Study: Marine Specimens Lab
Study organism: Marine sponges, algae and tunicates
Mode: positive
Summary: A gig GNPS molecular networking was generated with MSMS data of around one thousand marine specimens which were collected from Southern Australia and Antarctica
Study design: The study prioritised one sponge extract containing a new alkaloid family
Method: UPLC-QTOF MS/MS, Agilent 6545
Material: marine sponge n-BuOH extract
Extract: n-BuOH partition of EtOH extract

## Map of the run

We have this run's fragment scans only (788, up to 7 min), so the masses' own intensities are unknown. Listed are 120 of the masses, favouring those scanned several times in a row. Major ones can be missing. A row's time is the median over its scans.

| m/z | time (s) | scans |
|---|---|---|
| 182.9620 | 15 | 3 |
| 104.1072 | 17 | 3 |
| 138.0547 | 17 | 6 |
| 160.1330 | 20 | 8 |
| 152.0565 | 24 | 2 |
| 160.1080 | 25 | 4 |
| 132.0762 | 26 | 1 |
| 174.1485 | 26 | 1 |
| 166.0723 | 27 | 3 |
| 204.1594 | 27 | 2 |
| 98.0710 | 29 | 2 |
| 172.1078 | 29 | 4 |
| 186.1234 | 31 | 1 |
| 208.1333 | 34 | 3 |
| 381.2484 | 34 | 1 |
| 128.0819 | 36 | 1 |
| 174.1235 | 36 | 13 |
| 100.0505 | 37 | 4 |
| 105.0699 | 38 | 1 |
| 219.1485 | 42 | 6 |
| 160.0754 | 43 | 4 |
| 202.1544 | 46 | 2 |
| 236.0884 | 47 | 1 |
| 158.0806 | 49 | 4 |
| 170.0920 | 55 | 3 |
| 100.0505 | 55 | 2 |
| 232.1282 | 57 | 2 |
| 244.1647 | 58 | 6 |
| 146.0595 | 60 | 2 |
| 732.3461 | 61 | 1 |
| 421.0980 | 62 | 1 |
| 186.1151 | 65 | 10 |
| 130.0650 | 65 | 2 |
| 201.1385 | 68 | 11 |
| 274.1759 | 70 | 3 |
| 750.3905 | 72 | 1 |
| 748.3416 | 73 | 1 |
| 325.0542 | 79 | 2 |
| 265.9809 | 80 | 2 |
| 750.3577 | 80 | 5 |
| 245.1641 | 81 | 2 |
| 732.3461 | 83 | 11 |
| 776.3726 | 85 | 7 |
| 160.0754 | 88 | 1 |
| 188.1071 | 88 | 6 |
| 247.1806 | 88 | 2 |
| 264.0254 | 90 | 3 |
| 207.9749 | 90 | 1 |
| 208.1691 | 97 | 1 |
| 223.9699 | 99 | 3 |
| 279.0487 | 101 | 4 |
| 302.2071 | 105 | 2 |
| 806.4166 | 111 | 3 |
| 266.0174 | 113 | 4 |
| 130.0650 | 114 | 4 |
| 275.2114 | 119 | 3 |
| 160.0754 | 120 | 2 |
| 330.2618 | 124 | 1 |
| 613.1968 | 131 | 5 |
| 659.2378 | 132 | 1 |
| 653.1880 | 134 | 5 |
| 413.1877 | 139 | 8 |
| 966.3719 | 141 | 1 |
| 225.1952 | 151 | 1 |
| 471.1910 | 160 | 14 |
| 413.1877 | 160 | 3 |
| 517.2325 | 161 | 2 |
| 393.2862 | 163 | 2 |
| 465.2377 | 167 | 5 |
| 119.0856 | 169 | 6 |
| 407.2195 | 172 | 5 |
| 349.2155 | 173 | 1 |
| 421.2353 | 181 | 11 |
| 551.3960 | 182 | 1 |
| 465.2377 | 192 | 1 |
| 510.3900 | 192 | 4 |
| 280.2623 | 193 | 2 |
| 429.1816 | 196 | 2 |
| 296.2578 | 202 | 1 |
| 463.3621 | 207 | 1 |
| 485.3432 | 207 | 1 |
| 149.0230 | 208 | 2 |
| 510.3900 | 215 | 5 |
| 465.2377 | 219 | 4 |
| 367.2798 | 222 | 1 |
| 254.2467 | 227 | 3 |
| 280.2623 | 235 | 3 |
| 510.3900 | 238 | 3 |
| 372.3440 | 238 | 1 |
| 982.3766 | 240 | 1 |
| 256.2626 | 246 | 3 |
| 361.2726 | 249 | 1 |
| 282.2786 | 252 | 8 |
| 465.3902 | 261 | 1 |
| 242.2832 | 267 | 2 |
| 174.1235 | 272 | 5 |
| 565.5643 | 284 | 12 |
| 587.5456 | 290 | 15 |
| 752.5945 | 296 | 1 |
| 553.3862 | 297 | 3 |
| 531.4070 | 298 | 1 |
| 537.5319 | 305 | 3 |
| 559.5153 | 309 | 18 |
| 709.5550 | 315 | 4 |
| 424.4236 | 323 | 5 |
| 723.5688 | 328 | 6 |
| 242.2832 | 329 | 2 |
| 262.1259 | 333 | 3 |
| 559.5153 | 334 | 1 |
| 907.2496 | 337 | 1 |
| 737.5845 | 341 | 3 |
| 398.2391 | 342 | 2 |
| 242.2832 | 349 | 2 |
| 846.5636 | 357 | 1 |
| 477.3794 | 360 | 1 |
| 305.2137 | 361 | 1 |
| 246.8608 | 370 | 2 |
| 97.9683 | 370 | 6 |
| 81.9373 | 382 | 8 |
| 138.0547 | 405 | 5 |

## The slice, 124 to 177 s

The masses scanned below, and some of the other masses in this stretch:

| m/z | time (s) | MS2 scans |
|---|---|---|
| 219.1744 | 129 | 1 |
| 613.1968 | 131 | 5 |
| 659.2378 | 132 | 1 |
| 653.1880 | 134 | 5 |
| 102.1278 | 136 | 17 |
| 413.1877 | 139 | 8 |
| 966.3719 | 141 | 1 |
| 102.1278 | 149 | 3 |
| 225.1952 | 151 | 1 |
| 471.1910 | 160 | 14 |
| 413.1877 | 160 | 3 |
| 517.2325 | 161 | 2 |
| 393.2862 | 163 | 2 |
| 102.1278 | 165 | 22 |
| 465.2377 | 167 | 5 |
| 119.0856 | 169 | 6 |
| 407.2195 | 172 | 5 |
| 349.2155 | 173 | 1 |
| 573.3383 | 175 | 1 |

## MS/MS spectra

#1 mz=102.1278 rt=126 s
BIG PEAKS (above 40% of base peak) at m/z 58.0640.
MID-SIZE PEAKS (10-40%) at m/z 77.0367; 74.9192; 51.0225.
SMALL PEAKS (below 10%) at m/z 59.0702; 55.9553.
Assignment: Likely formula C6H15N ([M+H]+, ion C6H16N+).
Peak assignments:
  m/z 58.0640 C3H8N+ (C3H8 lost)
Candidates, with the chance of each:
  Triethylamine, CCN(CC)CC as [M+H]+ (0.40)
  trimethyl(propyl)azanium, CCC[N+](C)(C)C as [M]+ (0.22)
  N,N-dimethylbutylamine, CCCCN(C)C as [M+H]+ (0.05)
  diethyl(dimethyl)azanium, CC[N+](C)(C)CC as [M]+ (0.04)
  other (0.29)

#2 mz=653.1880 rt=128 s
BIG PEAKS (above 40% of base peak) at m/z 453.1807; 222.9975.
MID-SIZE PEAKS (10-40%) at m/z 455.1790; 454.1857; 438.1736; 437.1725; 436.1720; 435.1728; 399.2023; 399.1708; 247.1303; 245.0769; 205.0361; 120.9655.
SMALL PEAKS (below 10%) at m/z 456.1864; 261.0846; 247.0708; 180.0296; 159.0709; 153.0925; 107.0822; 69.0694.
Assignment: Ion formula probably C29H40ClNaO11P+.
Peak assignments:
  m/z 120.9655 CH3ClNaO3+
  m/z 69.0694 C5H9+
Candidates for C29H40ClO11P [M+Na]+, with the chance of each:
  CCC1C=CC(=O)OC1C(C)CC(C)C(CC(O)C=CC=Cc1cccc(O)c1Cl)OP(=O)(O)OC(COC)C(=O)O (0.37)
  other (0.63)

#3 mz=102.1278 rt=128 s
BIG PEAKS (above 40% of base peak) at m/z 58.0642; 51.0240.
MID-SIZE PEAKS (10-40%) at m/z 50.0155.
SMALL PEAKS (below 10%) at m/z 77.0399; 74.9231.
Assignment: Likely Triethylamine, CCN(CC)CC (C6H15N, [M+H]+).

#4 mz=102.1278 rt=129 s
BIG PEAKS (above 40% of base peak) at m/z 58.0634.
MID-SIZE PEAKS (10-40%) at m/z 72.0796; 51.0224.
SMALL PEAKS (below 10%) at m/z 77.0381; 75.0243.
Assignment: Composition C6H16N+; not identified further. This scan alone may not settle the call. Much of the strong signal is not assigned to this ion.

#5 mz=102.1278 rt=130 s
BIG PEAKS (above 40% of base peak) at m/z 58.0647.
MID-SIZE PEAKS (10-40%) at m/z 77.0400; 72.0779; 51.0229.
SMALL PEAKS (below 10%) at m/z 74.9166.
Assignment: Likely formula C6H15N ([M+H]+, ion C6H16N+).
Peak assignments:
  m/z 58.0647 C3H8N+ (C3H8 lost)
Candidates, with the chance of each:
  Triethylamine, CCN(CC)CC as [M+H]+ (0.40)
  trimethyl(propyl)azanium, CCC[N+](C)(C)C as [M]+ (0.22)
  N,N-dimethylbutylamine, CCCCN(C)C as [M+H]+ (0.05)
  diethyl(dimethyl)azanium, CC[N+](C)(C)CC as [M]+ (0.04)
  other (0.29)

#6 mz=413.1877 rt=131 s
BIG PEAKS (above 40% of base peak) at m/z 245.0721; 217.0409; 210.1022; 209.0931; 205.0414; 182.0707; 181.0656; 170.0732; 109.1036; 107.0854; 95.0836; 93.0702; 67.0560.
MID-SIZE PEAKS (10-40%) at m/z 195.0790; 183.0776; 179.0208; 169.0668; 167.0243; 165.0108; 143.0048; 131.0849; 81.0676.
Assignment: Small ions: 107.0854 C8H11+, 93.0702 C7H9+.

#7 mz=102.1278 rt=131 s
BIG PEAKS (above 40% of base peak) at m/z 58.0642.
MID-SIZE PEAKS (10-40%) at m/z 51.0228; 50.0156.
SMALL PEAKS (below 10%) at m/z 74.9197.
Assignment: Likely Triethylamine, CCN(CC)CC (C6H15N, [M+H]+).
Peak assignments:
  m/z 58.0642 C3H8N+ (C3H8 lost)
Candidates for C6H15N [M+H]+, with the chance of each:
  Triethylamine, CCN(CC)CC (0.76)
  other (0.24)

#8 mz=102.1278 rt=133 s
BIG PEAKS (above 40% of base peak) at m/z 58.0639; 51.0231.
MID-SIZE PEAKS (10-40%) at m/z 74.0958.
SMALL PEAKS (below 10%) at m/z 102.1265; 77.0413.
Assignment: Likely Triethylamine, CCN(CC)CC (C6H15N, [M+H]+).
Peak assignments:
  m/z 102.1265 C6H16N+ precursor
  m/z 74.0958 C4H12N+ (C2H4 lost)
  m/z 58.0639 C3H8N+ (C3H8 lost)
Candidates for C6H15N [M+H]+, with the chance of each:
  Triethylamine, CCN(CC)CC (0.76)
  other (0.24)

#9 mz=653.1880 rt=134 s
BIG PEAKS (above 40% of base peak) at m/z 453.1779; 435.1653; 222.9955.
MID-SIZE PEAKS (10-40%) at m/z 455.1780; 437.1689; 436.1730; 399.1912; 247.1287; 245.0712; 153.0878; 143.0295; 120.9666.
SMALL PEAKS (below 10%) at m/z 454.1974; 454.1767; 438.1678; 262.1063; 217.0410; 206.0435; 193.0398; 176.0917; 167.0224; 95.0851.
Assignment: [M+Na]+ of C29H40ClO11P; a weak lead is CCC1C=CC(=O)OC1C(C)CC(C)C(CC(O)C=CC=Cc1cccc(O)c1Cl)OP(=O)(O)OC(COC)C(=O)O or something close to it.
Peak assignments:
  m/z 247.1287 C13H20NaO3+
  m/z 153.0878 C7H14NaO2+
  m/z 120.9666 CH3ClNaO3+
  m/z 95.0851 C7H11+
Candidates for C29H40ClO11P [M+Na]+, with the chance of each:
  CCC1C=CC(=O)OC1C(C)CC(C)C(CC(O)C=CC=Cc1cccc(O)c1Cl)OP(=O)(O)OC(COC)C(=O)O (0.31)
  other (0.69)

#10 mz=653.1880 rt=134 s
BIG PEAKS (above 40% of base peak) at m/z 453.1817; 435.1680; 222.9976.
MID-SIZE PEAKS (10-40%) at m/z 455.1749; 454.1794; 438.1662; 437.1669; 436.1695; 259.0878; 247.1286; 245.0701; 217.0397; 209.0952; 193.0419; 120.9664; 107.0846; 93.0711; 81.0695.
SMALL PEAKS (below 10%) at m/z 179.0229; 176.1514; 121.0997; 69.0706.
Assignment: [M+Na]+ of C29H40ClO11P; a weak lead is CCC1C=CC(=O)OC1C(C)CC(C)C(CC(O)C=CC=Cc1cccc(O)c1Cl)OP(=O)(O)OC(COC)C(=O)O or something close to it. Likely class: Phenols.
Peak assignments:
  m/z 247.1286 C13H20NaO3+
  m/z 120.9664 CH3ClNaO3+
  m/z 107.0846 C8H11+
  m/z 93.0711 C7H9+
  m/z 81.0695 C6H9+
  m/z 69.0706 C5H9+
Candidates for C29H40ClO11P [M+Na]+, with the chance of each:
  CCC1C=CC(=O)OC1C(C)CC(C)C(CC(O)C=CC=Cc1cccc(O)c1Cl)OP(=O)(O)OC(COC)C(=O)O (0.31)
  other (0.69)

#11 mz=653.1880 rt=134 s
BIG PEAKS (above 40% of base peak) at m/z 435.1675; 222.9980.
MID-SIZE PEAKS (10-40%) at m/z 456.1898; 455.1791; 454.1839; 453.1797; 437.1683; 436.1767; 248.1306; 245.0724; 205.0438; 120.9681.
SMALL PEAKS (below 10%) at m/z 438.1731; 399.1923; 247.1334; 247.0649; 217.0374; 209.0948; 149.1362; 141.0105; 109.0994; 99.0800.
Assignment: [M+Na]+ of C29H40ClO11P; a weak lead is CCC1C=CC(=O)OC1C(C)CC(C)C(CC(O)C=CC=Cc1cccc(O)c1Cl)OP(=O)(O)OC(COC)C(=O)O or something close to it.
Peak assignments:
  m/z 99.0800 C6H11O+
Candidates for C29H40ClO11P [M+Na]+, with the chance of each:
  CCC1C=CC(=O)OC1C(C)CC(C)C(CC(O)C=CC=Cc1cccc(O)c1Cl)OP(=O)(O)OC(COC)C(=O)O (0.31)
  other (0.69)

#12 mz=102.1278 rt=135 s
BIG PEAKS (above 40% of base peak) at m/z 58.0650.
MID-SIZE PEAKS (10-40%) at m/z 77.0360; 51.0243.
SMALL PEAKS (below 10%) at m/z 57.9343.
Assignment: Likely formula C6H15N ([M+H]+, ion C6H16N+).
Peak assignments:
  m/z 58.0650 C3H8N+ (C3H8 lost)
Candidates, with the chance of each:
  Triethylamine, CCN(CC)CC as [M+H]+ (0.40)
  trimethyl(propyl)azanium, CCC[N+](C)(C)C as [M]+ (0.22)
  N,N-dimethylbutylamine, CCCCN(C)C as [M+H]+ (0.05)
  diethyl(dimethyl)azanium, CC[N+](C)(C)CC as [M]+ (0.04)
  other (0.29)

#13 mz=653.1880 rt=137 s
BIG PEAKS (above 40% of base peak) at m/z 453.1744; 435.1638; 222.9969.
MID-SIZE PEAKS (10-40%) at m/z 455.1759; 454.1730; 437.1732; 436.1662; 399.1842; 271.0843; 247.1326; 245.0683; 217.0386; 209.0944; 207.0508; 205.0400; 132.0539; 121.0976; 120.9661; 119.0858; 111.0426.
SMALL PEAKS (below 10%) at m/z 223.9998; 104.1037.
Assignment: [M+Na]+ of C29H40ClO11P; a weak lead is CCC1C=CC(=O)OC1C(C)CC(C)C(CC(O)C=CC=Cc1cccc(O)c1Cl)OP(=O)(O)OC(COC)C(=O)O or something close to it. Likely class: Phenols. This scan alone may not settle the call.
Peak assignments:
  m/z 247.1326 C15H19O3+
  m/z 207.0508 C7H11O7+
  m/z 120.9661 CH3ClNaO3+
  m/z 119.0858 C9H11+
Candidates for C29H40ClO11P [M+Na]+, with the chance of each:
  CCC1C=CC(=O)OC1C(C)CC(C)C(CC(O)C=CC=Cc1cccc(O)c1Cl)OP(=O)(O)OC(COC)C(=O)O (0.25)
  other (0.75)

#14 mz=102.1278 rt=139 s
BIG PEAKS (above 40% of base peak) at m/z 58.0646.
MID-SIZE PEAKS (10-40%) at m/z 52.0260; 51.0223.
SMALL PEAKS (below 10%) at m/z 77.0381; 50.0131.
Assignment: Likely formula C6H15N ([M+H]+, ion C6H16N+). Likely class: Organonitrogen compounds.
Peak assignments:
  m/z 58.0646 C3H8N+ (C3H8 lost)
Candidates for C6H15N [M+H]+, with the chance of each:
  Triethylamine, CCN(CC)CC (0.38)
  1,3-Dimethylbutylamine, CC(C)CC(C)N (0.12)
  Dipropylamine, CCCNCCC (0.10)
  other (0.40)

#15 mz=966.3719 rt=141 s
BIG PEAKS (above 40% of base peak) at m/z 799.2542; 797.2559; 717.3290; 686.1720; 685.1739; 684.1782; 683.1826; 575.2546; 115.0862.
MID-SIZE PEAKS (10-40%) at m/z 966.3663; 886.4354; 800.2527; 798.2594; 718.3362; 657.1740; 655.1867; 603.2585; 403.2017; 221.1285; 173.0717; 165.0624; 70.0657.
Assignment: Small ions: 115.0862 C5H11N2O+, 70.0657 C4H8N+. Possible markers: 70.0657 (proline immonium).

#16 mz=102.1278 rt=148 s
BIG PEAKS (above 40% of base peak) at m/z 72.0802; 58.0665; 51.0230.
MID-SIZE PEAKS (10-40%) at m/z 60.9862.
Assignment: Likely formula C6H15N ([M+H]+, ion C6H16N+).
Peak assignments:
  m/z 72.0802 C4H10N+ (C2H6 lost)
  m/z 58.0665 C3H8N+ (C3H8 lost)
Candidates for C6H15N [M+H]+, with the chance of each:
  Triethylamine, CCN(CC)CC (0.38)
  hexylamine, CCCCCCN (0.12)
  N,N-dimethylbutylamine, CCCCN(C)C (0.11)
  other (0.39)

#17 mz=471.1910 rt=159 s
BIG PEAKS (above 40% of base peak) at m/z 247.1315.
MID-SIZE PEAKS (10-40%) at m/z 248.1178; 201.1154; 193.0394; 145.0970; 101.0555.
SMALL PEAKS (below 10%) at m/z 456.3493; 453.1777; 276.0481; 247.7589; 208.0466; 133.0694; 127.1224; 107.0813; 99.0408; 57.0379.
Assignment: Formula C21H23FN8O4 ([M+H]+), rings plus double bonds: 14. No structure assigned.
Peak assignments:
  m/z 453.1777 C21H22FN8O3+ (H2O lost)
  m/z 276.0481 C9H6N7O4+
  m/z 201.1154 C8H14FN4O+
  m/z 145.0970 C6H13N2O2+
  m/z 127.1224 C7H15N2+
  m/z 107.0813 C3H11N2O2+

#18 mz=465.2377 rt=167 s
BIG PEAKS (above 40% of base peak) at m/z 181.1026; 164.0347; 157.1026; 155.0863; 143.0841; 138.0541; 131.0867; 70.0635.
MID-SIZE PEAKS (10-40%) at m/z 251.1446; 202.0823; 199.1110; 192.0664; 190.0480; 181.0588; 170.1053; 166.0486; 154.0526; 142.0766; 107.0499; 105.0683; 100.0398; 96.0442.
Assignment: Small ions: 155.0863 C12H11+, 100.0398 C4H6NO2+.

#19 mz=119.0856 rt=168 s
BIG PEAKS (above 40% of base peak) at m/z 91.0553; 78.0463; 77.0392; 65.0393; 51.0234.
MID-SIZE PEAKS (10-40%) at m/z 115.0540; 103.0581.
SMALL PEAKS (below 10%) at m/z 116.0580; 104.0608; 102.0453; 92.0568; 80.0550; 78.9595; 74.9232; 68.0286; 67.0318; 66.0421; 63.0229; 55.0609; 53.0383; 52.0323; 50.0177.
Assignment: Composition C9H11+; not identified further.
Peak assignments:
  m/z 91.0553 C7H7+ (C2H4 lost)
  m/z 77.0392 C6H5+ (C3H6 lost)
  m/z 65.0393 C5H5+ (C4H6 lost)
  m/z 63.0229 C5H3+ (C4H8 lost)
  m/z 51.0234 C4H3+ (C5H8 lost)

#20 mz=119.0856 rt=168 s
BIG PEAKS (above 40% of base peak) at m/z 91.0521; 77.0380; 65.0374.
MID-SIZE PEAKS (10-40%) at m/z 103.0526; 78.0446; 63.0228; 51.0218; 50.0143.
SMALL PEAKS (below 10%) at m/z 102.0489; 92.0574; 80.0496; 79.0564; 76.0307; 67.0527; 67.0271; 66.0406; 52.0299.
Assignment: Composition C9H11+; not identified further.
Peak assignments:
  m/z 103.0526 C8H7+ (CH4 lost)
  m/z 77.0380 C6H5+ (C3H6 lost)
  m/z 67.0527 C5H7+ (C4H4 lost)
  m/z 65.0374 C5H5+ (C4H6 lost)
  m/z 63.0228 C5H3+ (C4H8 lost)
  m/z 51.0218 C4H3+ (C5H8 lost)

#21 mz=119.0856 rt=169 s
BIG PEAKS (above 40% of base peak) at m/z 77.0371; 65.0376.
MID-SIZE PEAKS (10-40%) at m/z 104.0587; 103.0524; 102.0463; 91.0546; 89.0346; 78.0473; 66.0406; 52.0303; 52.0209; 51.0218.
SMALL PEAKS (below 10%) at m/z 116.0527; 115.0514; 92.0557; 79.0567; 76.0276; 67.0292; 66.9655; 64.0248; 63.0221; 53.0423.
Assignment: Composition C9H11+; not identified further.
Peak assignments:
  m/z 91.0546 C7H7+ (C2H4 lost)
  m/z 77.0371 C6H5+ (C3H6 lost)
  m/z 65.0376 C5H5+ (C4H6 lost)
  m/z 63.0221 C5H3+ (C4H8 lost)
  m/z 51.0218 C4H3+ (C5H8 lost)

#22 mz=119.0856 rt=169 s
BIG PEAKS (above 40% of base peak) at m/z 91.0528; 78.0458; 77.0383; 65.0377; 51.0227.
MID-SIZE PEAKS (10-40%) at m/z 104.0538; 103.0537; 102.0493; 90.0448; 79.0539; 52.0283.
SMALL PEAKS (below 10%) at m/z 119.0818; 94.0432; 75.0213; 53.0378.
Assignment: Composition C9H11+; not identified further.
Peak assignments:
  m/z 103.0537 C8H7+ (CH4 lost)
  m/z 91.0528 C7H7+ (C2H4 lost)
  m/z 79.0539 C6H7+ (C3H4 lost)
  m/z 77.0383 C6H5+ (C3H6 lost)
  m/z 65.0377 C5H5+ (C4H6 lost)
  m/z 53.0378 C4H5+ (C5H6 lost)
  m/z 51.0227 C4H3+ (C5H8 lost)

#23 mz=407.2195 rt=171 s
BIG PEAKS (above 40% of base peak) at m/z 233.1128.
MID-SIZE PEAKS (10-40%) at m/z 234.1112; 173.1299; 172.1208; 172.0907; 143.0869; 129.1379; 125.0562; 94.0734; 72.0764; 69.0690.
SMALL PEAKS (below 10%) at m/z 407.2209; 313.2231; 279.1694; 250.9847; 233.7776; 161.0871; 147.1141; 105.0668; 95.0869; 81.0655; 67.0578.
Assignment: Small ions: 129.1379 C7H17N2+, 95.0869 C7H11+, 69.0690 C5H9+.

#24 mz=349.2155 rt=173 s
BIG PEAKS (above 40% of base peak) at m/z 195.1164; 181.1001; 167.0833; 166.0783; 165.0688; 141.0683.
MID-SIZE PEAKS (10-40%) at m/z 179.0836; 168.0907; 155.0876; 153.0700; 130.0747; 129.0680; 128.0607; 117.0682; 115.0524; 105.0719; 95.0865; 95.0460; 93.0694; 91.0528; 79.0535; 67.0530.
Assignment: Small ions: 95.0865 C7H11+.

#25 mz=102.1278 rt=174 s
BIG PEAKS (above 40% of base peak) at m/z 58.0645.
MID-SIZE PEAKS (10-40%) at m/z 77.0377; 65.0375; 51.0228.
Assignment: Likely formula C6H15N ([M+H]+, ion C6H16N+).
Peak assignments:
  m/z 58.0645 C3H8N+ (C3H8 lost)
Candidates for C6H15N [M+H]+, with the chance of each:
  Triethylamine, CCN(CC)CC (0.35)
  Dipropylamine, CCCNCCC (0.09)
  1,3-Dimethylbutylamine, CC(C)CC(C)N (0.09)
  hexylamine, CCCCCCN (0.04)
  other (0.43)

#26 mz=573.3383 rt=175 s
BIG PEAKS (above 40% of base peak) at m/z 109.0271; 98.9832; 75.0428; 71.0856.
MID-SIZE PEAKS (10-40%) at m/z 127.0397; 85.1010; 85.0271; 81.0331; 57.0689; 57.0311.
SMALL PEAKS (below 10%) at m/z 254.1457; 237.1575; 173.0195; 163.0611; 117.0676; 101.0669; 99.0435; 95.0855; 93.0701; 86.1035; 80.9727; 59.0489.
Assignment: A weak lead: LPI O-17:0, C26H53O11P, [M+H]+.
Peak assignments:
  m/z 173.0195 C3H10O6P+
  m/z 163.0611 C6H11O5+
  m/z 127.0397 C6H7O3+
  m/z 109.0271 C6H5O2+
  m/z 99.0435 C5H7O2+
  m/z 98.9832 H4O4P+
  m/z 95.0855 C7H11+
  m/z 93.0701 C7H9+
  m/z 85.1010 C6H13+
  m/z 85.0271 C4H5O2+
  m/z 81.0331 C5H5O+
  m/z 75.0428 C3H7O2+
  m/z 71.0856 C5H11+
  m/z 59.0489 C3H7O+
  m/z 57.0689 C4H9+

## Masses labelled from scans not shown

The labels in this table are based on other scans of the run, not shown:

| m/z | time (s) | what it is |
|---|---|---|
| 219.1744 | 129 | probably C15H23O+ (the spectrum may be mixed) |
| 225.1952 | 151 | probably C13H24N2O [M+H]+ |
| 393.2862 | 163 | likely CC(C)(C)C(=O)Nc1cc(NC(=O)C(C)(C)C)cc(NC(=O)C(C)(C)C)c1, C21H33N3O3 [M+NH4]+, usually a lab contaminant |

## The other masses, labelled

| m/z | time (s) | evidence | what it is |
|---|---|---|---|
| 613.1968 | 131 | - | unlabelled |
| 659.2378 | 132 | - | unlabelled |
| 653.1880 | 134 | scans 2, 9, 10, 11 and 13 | tentatively CCC1C=CC(=O)OC1C(C)CC(C)C(CC(O)C=CC=Cc1cccc(O)c1Cl)OP(=O)(O)OC(COC)C(=O)O or an isomer, C29H40ClO11P [M+Na]+ |
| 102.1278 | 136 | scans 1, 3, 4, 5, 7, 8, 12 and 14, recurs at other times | likely Triethylamine, C6H15N [M+H]+, usually a lab contaminant (perhaps background, or a peak's tail) |
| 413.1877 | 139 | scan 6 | unlabelled |
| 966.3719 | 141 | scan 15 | unlabelled |
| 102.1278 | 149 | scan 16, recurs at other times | probably C6H15N [M+H]+ (perhaps background, or a peak's tail) |
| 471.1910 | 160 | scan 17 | probably C21H23FN8O4 [M+H]+ |
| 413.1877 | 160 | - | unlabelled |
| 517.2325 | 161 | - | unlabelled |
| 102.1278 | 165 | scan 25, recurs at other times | probably C6H15N [M+H]+ (perhaps background, or a peak's tail) |
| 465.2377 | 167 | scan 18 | unlabelled |
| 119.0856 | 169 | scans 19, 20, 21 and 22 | C9H11+ |
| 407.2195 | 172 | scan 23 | unlabelled |
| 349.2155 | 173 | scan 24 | unlabelled |
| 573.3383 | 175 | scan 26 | tentatively LPI O-17:0, C26H53O11P [M+H]+ |